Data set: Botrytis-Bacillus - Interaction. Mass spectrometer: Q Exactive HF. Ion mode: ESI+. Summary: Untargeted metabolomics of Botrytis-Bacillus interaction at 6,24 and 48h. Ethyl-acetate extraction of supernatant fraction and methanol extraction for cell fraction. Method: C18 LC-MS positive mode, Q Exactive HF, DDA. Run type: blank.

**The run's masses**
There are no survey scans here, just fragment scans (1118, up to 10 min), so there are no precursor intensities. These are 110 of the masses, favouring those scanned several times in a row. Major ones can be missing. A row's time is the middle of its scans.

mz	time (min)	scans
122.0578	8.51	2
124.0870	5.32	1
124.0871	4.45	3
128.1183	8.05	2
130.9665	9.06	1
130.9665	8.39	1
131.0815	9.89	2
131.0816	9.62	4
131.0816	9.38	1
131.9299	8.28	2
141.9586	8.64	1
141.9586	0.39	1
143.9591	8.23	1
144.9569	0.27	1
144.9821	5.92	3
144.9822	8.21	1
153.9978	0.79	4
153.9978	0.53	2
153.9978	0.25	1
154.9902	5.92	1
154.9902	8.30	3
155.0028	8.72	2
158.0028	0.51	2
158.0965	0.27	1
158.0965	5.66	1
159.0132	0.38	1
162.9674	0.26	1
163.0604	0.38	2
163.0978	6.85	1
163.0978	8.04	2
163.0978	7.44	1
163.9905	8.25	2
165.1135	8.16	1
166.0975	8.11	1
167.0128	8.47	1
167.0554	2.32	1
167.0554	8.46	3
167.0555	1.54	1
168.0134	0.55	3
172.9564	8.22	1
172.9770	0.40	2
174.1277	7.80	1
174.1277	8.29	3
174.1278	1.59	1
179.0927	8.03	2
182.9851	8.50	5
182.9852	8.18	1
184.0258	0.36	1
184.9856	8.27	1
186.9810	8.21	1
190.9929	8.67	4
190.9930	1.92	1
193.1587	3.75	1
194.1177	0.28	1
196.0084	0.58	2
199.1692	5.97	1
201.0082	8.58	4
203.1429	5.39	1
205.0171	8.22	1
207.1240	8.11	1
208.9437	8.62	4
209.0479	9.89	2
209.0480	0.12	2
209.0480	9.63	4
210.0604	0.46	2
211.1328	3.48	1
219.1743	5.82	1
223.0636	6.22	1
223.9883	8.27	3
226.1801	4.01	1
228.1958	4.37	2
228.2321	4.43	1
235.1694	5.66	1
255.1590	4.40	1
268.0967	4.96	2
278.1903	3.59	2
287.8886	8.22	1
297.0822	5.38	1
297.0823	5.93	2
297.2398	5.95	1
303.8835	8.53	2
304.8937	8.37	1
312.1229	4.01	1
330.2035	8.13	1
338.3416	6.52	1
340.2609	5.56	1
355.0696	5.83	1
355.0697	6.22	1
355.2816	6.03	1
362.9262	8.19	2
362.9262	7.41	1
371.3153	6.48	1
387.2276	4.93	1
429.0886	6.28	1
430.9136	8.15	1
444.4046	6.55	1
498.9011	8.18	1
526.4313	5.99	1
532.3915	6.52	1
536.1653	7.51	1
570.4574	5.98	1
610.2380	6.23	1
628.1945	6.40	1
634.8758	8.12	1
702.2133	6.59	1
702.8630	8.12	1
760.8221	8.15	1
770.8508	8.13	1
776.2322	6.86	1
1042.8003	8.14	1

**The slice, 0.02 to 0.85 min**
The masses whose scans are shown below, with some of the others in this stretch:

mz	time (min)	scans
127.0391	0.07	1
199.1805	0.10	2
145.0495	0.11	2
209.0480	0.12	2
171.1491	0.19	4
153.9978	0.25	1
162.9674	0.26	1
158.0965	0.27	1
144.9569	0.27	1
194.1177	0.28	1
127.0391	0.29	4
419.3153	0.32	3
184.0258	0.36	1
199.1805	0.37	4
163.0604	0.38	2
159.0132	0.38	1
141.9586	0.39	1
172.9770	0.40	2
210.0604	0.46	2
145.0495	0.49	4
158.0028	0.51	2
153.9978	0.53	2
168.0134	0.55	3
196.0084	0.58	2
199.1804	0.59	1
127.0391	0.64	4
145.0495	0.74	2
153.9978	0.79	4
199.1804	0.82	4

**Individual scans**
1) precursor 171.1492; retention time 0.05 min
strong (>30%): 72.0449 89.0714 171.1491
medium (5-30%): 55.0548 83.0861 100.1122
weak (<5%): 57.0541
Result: C9H19N2O+; most likely C9H18N2O as [M+H]+. No structure assigned. (p = 0.90).
Assigned peaks: 171.1491 C9H19N2O+ precursor; 100.1122 C6H14N+ (loss of C3H5NO); 89.0714 C3H9N2O+ (loss of C6H10); 83.0861 C6H11+ (loss of C3H8N2O); 72.0449 C3H6NO+ (loss of C6H13N); 55.0548 C4H7+
Possible structures for C9H18N2O [M+H]+ (probability): 3-Cyclohexyl-1,1-dimethylurea, CN(C)C(=O)NC1CCCCC1, p=0.28; not listed, p=0.72

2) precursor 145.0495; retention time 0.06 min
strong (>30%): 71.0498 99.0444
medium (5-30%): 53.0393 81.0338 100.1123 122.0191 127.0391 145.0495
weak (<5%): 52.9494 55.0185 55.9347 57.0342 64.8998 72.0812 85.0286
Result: The ion is C6H9O4+. Possibly formed in the source. (p = 1.00).
Assigned peaks: 145.0495 C6H9O4+ precursor; 127.0391 C6H7O3+ (loss of H2O); 99.0444 C5H7O2+ (loss of CH2O2); 81.0338 C5H5O+ (loss of CH2O2 + H2O); 71.0498 C4H7O+ (loss of C2H2O3); 53.0393 C4H5+ (loss of C2H4O4)

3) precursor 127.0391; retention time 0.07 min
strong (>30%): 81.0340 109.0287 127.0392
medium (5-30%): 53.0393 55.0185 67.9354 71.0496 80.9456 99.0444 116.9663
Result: The ion is C6H7O3+. (p = 1.00).
Assigned peaks: 127.0392 C6H7O3+ precursor; 109.0287 C6H5O2+ (loss of H2O); 99.0444 C5H7O2+ (loss of CO); 81.0340 C5H5O+ (loss of CH2O2); 71.0496 C4H7O+ (loss of C2O2); 55.0185 C3H3O+ (loss of C3H4O2); 53.0393 C4H5+ (loss of C2H2O3)

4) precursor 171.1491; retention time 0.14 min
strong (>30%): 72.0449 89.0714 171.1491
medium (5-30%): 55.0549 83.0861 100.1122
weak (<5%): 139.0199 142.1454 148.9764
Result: C9H19N2O+; most likely C9H18N2O as [M+H]+. No structure assigned. (p = 0.90).
Assigned peaks: 171.1491 C9H19N2O+ precursor; 100.1122 C6H14N+ (loss of C3H5NO); 89.0714 C3H9N2O+ (loss of C6H10); 83.0861 C6H11+ (loss of C3H8N2O); 72.0449 C3H6NO+ (loss of C6H13N); 55.0549 C4H7+
Possible structures for C9H18N2O [M+H]+ (probability): 3-Cyclohexyl-1,1-dimethylurea, CN(C)C(=O)NC1CCCCC1, p=0.28; not listed, p=0.72

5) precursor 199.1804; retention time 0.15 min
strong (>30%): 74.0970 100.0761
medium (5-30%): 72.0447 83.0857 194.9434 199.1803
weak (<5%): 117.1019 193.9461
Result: C11H23N2O+; most likely C11H22N2O as [M+H]+. No structure assigned. (p = 0.95). Class: Organic carbonic acids and derivatives.
Assigned peaks: 199.1803 C11H23N2O+ precursor; 100.0761 C5H10NO+ (loss of C6H13N); 83.0857 C6H11+; 74.0970 C4H12N+; 72.0447 C3H6NO+
Possible structures for C11H22N2O [M+H]+ (probability): 3-cyclohexyl-1,1-diethylurea, CCN(CC)C(=O)NC1CCCCC1, p=0.20; not listed, p=0.80

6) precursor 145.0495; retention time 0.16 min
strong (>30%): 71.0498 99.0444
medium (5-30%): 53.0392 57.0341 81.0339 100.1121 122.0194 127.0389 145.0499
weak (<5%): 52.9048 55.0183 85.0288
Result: The ion is C6H9O4+. Possibly formed in the source. (p = 1.00).
Assigned peaks: 145.0499 C6H9O4+ precursor; 127.0389 C6H7O3+ (loss of H2O); 99.0444 C5H7O2+ (loss of CH2O2); 85.0288 C4H5O2+ (loss of C2H4O2); 81.0339 C5H5O+ (loss of CH2O2 + H2O); 71.0498 C4H7O+ (loss of C2H2O3); 57.0341 C3H5O+ (loss of C3H4O3); 55.0183 C3H3O+ (loss of C3H6O3); 53.0392 C4H5+ (loss of C2H4O4)

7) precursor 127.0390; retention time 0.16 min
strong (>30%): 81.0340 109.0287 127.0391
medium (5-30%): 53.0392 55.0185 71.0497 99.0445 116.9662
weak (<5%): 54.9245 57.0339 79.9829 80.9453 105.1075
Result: The ion is C6H7O3+. (p = 1.00).
Assigned peaks: 127.0391 C6H7O3+ precursor; 109.0287 C6H5O2+ (loss of H2O); 99.0445 C5H7O2+ (loss of CO); 81.0340 C5H5O+ (loss of CH2O2); 71.0497 C4H7O+ (loss of C2O2); 55.0185 C3H3O+ (loss of C3H4O2); 53.0392 C4H5+ (loss of C2H2O3)

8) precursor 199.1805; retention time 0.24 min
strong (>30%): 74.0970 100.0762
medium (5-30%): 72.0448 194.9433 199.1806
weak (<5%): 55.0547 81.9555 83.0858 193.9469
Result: C11H23N2O+; most likely C11H22N2O as [M+H]+. No structure assigned. (p = 0.95). Class: Organic carbonic acids and derivatives.
Assigned peaks: 199.1806 C11H23N2O+ precursor; 100.0762 C5H10NO+ (loss of C6H13N); 83.0858 C6H11+; 74.0970 C4H12N+; 72.0448 C3H6NO+
Possible structures for C11H22N2O [M+H]+ (probability): 3-cyclohexyl-1,1-diethylurea, CCN(CC)C(=O)NC1CCCCC1, p=0.20; not listed, p=0.80

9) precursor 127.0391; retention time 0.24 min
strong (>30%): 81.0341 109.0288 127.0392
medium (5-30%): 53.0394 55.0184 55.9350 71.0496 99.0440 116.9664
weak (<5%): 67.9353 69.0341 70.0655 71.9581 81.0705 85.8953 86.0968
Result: The ion is C6H7O3+. (p = 1.00).
Assigned peaks: 127.0392 C6H7O3+ precursor; 109.0288 C6H5O2+ (loss of H2O); 99.0440 C5H7O2+ (loss of CO); 81.0341 C5H5O+ (loss of CH2O2); 71.0496 C4H7O+ (loss of C2O2); 55.0184 C3H3O+ (loss of C3H4O2); 53.0394 C4H5+ (loss of C2H2O3)

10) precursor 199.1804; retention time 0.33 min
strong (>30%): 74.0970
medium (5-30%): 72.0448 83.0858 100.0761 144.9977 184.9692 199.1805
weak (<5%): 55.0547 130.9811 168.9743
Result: C11H23N2O+; most likely C11H22N2O as [M+H]+. No structure assigned. (p = 0.95). Class: Organic carbonic acids and derivatives.
Assigned peaks: 199.1805 C11H23N2O+ precursor; 100.0761 C5H10NO+ (loss of C6H13N); 83.0858 C6H11+; 74.0970 C4H12N+; 72.0448 C3H6NO+
Possible structures for C11H22N2O [M+H]+ (probability): 3-cyclohexyl-1,1-diethylurea, CCN(CC)C(=O)NC1CCCCC1, p=0.20; not listed, p=0.80

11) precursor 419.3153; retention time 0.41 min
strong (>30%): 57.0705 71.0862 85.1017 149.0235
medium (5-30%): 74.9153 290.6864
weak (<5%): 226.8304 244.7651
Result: The ion is C26H43O4+. (p = 1.00).
Assigned peaks: 149.0235 C8H5O3+; 85.1017 C6H13+; 71.0862 C5H11+; 57.0705 C4H9+

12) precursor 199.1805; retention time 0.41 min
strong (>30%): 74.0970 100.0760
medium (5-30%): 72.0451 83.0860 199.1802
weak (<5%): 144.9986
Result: C11H23N2O+; most likely C11H22N2O as [M+H]+. No structure assigned. (p = 0.96).
Assigned peaks: 199.1802 C11H23N2O+ precursor; 100.0760 C5H10NO+ (loss of C6H13N); 83.0860 C6H11+; 74.0970 C4H12N+; 72.0451 C3H6NO+
Possible structures for C11H22N2O [M+H]+ (probability): 3-cyclohexyl-1,1-diethylurea, CCN(CC)C(=O)NC1CCCCC1, p=0.20; not listed, p=0.80

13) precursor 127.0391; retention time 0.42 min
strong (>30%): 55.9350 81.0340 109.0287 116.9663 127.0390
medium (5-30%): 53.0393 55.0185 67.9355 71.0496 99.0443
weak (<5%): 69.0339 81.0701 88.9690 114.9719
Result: The ion is C6H7O3+. (p = 1.00). Class: Pyrans.
Assigned peaks: 127.0390 C6H7O3+ precursor; 109.0287 C6H5O2+ (loss of H2O); 99.0443 C5H7O2+ (loss of CO); 81.0340 C5H5O+ (loss of CH2O2); 71.0496 C4H7O+ (loss of C2O2); 55.0185 C3H3O+ (loss of C3H4O2); 53.0393 C4H5+ (loss of C2H2O3)

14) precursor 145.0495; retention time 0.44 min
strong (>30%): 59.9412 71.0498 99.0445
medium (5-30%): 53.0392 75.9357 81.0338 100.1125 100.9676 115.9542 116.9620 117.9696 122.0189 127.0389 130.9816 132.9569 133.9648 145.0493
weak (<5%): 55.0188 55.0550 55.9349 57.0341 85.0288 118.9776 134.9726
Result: The ion is C6H9O4+. Possibly formed in the source. (p = 1.00).
Assigned peaks: 145.0493 C6H9O4+ precursor; 127.0389 C6H7O3+ (loss of H2O); 99.0445 C5H7O2+ (loss of CH2O2); 85.0288 C4H5O2+ (loss of C2H4O2); 81.0338 C5H5O+ (loss of CH2O2 + H2O); 71.0498 C4H7O+ (loss of C2H2O3); 57.0341 C3H5O+ (loss of C3H4O3); 53.0392 C4H5+ (loss of C2H4O4)

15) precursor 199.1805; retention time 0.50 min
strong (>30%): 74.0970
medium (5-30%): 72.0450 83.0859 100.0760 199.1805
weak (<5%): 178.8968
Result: C11H23N2O+; most likely C11H22N2O as [M+H]+. No structure assigned. (p = 0.96). Class: Organic carbonic acids and derivatives.
Assigned peaks: 199.1805 C11H23N2O+ precursor; 100.0760 C5H10NO+ (loss of C6H13N); 83.0859 C6H11+; 74.0970 C4H12N+; 72.0450 C3H6NO+
Possible structures for C11H22N2O [M+H]+ (probability): 3-cyclohexyl-1,1-diethylurea, CCN(CC)C(=O)NC1CCCCC1, p=0.20; not listed, p=0.80

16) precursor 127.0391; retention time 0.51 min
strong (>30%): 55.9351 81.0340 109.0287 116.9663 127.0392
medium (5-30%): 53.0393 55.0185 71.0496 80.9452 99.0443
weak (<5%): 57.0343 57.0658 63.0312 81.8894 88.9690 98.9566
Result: The ion is C6H7O3+. (p = 1.00). Class: Pyrans.
Assigned peaks: 127.0392 C6H7O3+ precursor; 109.0287 C6H5O2+ (loss of H2O); 99.0443 C5H7O2+ (loss of CO); 81.0340 C5H5O+ (loss of CH2O2); 71.0496 C4H7O+ (loss of C2O2); 55.0185 C3H3O+ (loss of C3H4O2); 53.0393 C4H5+ (loss of C2H2O3)

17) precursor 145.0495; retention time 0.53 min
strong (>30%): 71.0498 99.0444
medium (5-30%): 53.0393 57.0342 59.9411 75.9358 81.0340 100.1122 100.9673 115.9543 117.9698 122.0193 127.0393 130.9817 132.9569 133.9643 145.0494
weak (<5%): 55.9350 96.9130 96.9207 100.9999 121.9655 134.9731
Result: The ion is C6H9O4+. Possibly formed in the source. (p = 1.00).
Assigned peaks: 145.0494 C6H9O4+ precursor; 127.0393 C6H7O3+ (loss of H2O); 99.0444 C5H7O2+ (loss of CH2O2); 81.0340 C5H5O+ (loss of CH2O2 + H2O); 71.0498 C4H7O+ (loss of C2H2O3); 57.0342 C3H5O+ (loss of C3H4O3); 53.0393 C4H5+ (loss of C2H4O4)

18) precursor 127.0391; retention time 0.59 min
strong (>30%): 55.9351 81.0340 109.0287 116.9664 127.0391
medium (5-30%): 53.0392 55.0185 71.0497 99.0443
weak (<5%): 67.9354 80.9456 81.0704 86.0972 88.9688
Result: The ion is C6H7O3+. (p = 1.00).
Assigned peaks: 127.0391 C6H7O3+ precursor; 109.0287 C6H5O2+ (loss of H2O); 99.0443 C5H7O2+ (loss of CO); 81.0340 C5H5O+ (loss of CH2O2); 71.0497 C4H7O+ (loss of C2O2); 55.0185 C3H3O+ (loss of C3H4O2); 53.0392 C4H5+ (loss of C2H2O3)

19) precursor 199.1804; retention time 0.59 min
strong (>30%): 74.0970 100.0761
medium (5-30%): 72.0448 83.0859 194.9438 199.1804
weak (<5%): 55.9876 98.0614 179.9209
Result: C11H23N2O+; most likely C11H22N2O as [M+H]+. No structure assigned. (p = 0.96). Class: Organic carbonic acids and derivatives.
Assigned peaks: 199.1804 C11H23N2O+ precursor; 100.0761 C5H10NO+ (loss of C6H13N); 83.0859 C6H11+; 74.0970 C4H12N+; 72.0448 C3H6NO+
Possible structures for C11H22N2O [M+H]+ (probability): 3-cyclohexyl-1,1-diethylurea, CCN(CC)C(=O)NC1CCCCC1, p=0.20; not listed, p=0.80

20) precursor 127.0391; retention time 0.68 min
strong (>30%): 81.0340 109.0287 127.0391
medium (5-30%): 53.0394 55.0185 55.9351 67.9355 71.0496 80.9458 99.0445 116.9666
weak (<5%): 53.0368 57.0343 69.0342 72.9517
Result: The ion is C6H7O3+. (p = 1.00).
Assigned peaks: 127.0391 C6H7O3+ precursor; 109.0287 C6H5O2+ (loss of H2O); 99.0445 C5H7O2+ (loss of CO); 81.0340 C5H5O+ (loss of CH2O2); 71.0496 C4H7O+ (loss of C2O2); 55.0185 C3H3O+ (loss of C3H4O2); 53.0394 C4H5+ (loss of C2H2O3)

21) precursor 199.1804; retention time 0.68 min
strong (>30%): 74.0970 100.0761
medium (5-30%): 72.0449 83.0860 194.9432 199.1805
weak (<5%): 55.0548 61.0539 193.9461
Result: C11H23N2O+; most likely C11H22N2O as [M+H]+. No structure assigned. (p = 0.96). Class: Organic carbonic acids and derivatives.
Assigned peaks: 199.1805 C11H23N2O+ precursor; 100.0761 C5H10NO+ (loss of C6H13N); 83.0860 C6H11+; 74.0970 C4H12N+; 72.0449 C3H6NO+
Possible structures for C11H22N2O [M+H]+ (probability): 3-cyclohexyl-1,1-diethylurea, CCN(CC)C(=O)NC1CCCCC1, p=0.20; not listed, p=0.80

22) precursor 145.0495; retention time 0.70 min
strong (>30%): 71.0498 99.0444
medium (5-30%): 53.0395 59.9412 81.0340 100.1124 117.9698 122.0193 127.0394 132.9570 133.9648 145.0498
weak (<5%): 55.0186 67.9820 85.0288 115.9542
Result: The ion is C6H9O4+. Possibly formed in the source. (p = 1.00).
Assigned peaks: 145.0498 C6H9O4+ precursor; 127.0394 C6H7O3+ (loss of H2O); 99.0444 C5H7O2+ (loss of CH2O2); 81.0340 C5H5O+ (loss of CH2O2 + H2O); 71.0498 C4H7O+ (loss of C2H2O3); 55.0186 C3H3O+ (loss of C3H6O3); 53.0395 C4H5+ (loss of C2H4O4)

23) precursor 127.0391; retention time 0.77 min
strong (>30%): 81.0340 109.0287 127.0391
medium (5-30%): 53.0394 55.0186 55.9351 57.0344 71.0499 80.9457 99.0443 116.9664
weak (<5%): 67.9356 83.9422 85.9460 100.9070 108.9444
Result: The ion is C6H7O3+. (p = 1.00).
Assigned peaks: 127.0391 C6H7O3+ precursor; 109.0287 C6H5O2+ (loss of H2O); 99.0443 C5H7O2+ (loss of CO); 81.0340 C5H5O+ (loss of CH2O2); 71.0499 C4H7O+ (loss of C2O2); 57.0344 C3H5O+ (loss of C3H2O2); 55.0186 C3H3O+ (loss of C3H4O2); 53.0394 C4H5+ (loss of C2H2O3)

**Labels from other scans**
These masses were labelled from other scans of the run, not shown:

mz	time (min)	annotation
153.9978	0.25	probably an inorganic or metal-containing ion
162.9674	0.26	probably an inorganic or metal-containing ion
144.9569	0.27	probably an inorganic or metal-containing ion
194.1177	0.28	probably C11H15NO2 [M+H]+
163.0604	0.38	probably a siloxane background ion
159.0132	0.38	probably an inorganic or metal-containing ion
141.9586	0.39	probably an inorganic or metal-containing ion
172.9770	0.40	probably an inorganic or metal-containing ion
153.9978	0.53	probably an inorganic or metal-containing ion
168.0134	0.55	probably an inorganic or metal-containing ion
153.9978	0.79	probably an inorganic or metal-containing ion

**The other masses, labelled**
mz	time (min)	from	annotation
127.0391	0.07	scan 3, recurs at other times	C6H7O3+ (perhaps background, or a peak's tail)
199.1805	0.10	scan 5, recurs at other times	probably C11H22N2O [M+H]+ (perhaps background, or a peak's tail)
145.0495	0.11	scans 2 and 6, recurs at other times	C6H9O4+ (perhaps background, or a peak's tail)
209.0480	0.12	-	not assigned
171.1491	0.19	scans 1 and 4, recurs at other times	probably C9H18N2O [M+H]+ (perhaps background, or a peak's tail)
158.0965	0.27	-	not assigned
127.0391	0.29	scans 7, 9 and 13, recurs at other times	C6H7O3+ (perhaps background, or a peak's tail)
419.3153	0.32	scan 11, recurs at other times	C26H43O4+ (perhaps background, or a peak's tail)
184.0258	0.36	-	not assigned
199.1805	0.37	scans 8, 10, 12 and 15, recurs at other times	probably C11H22N2O [M+H]+ (perhaps background, or a peak's tail)
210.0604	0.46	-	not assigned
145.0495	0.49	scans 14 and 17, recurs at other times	C6H9O4+ (perhaps background, or a peak's tail)
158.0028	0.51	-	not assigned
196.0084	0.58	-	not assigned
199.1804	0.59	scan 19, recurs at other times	probably C11H22N2O [M+H]+ (perhaps background, or a peak's tail)
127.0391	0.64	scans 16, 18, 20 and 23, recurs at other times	C6H7O3+ (perhaps background, or a peak's tail)
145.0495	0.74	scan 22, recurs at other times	C6H9O4+ (perhaps background, or a peak's tail)
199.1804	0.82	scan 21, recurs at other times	probably C11H22N2O [M+H]+ (perhaps background, or a peak's tail)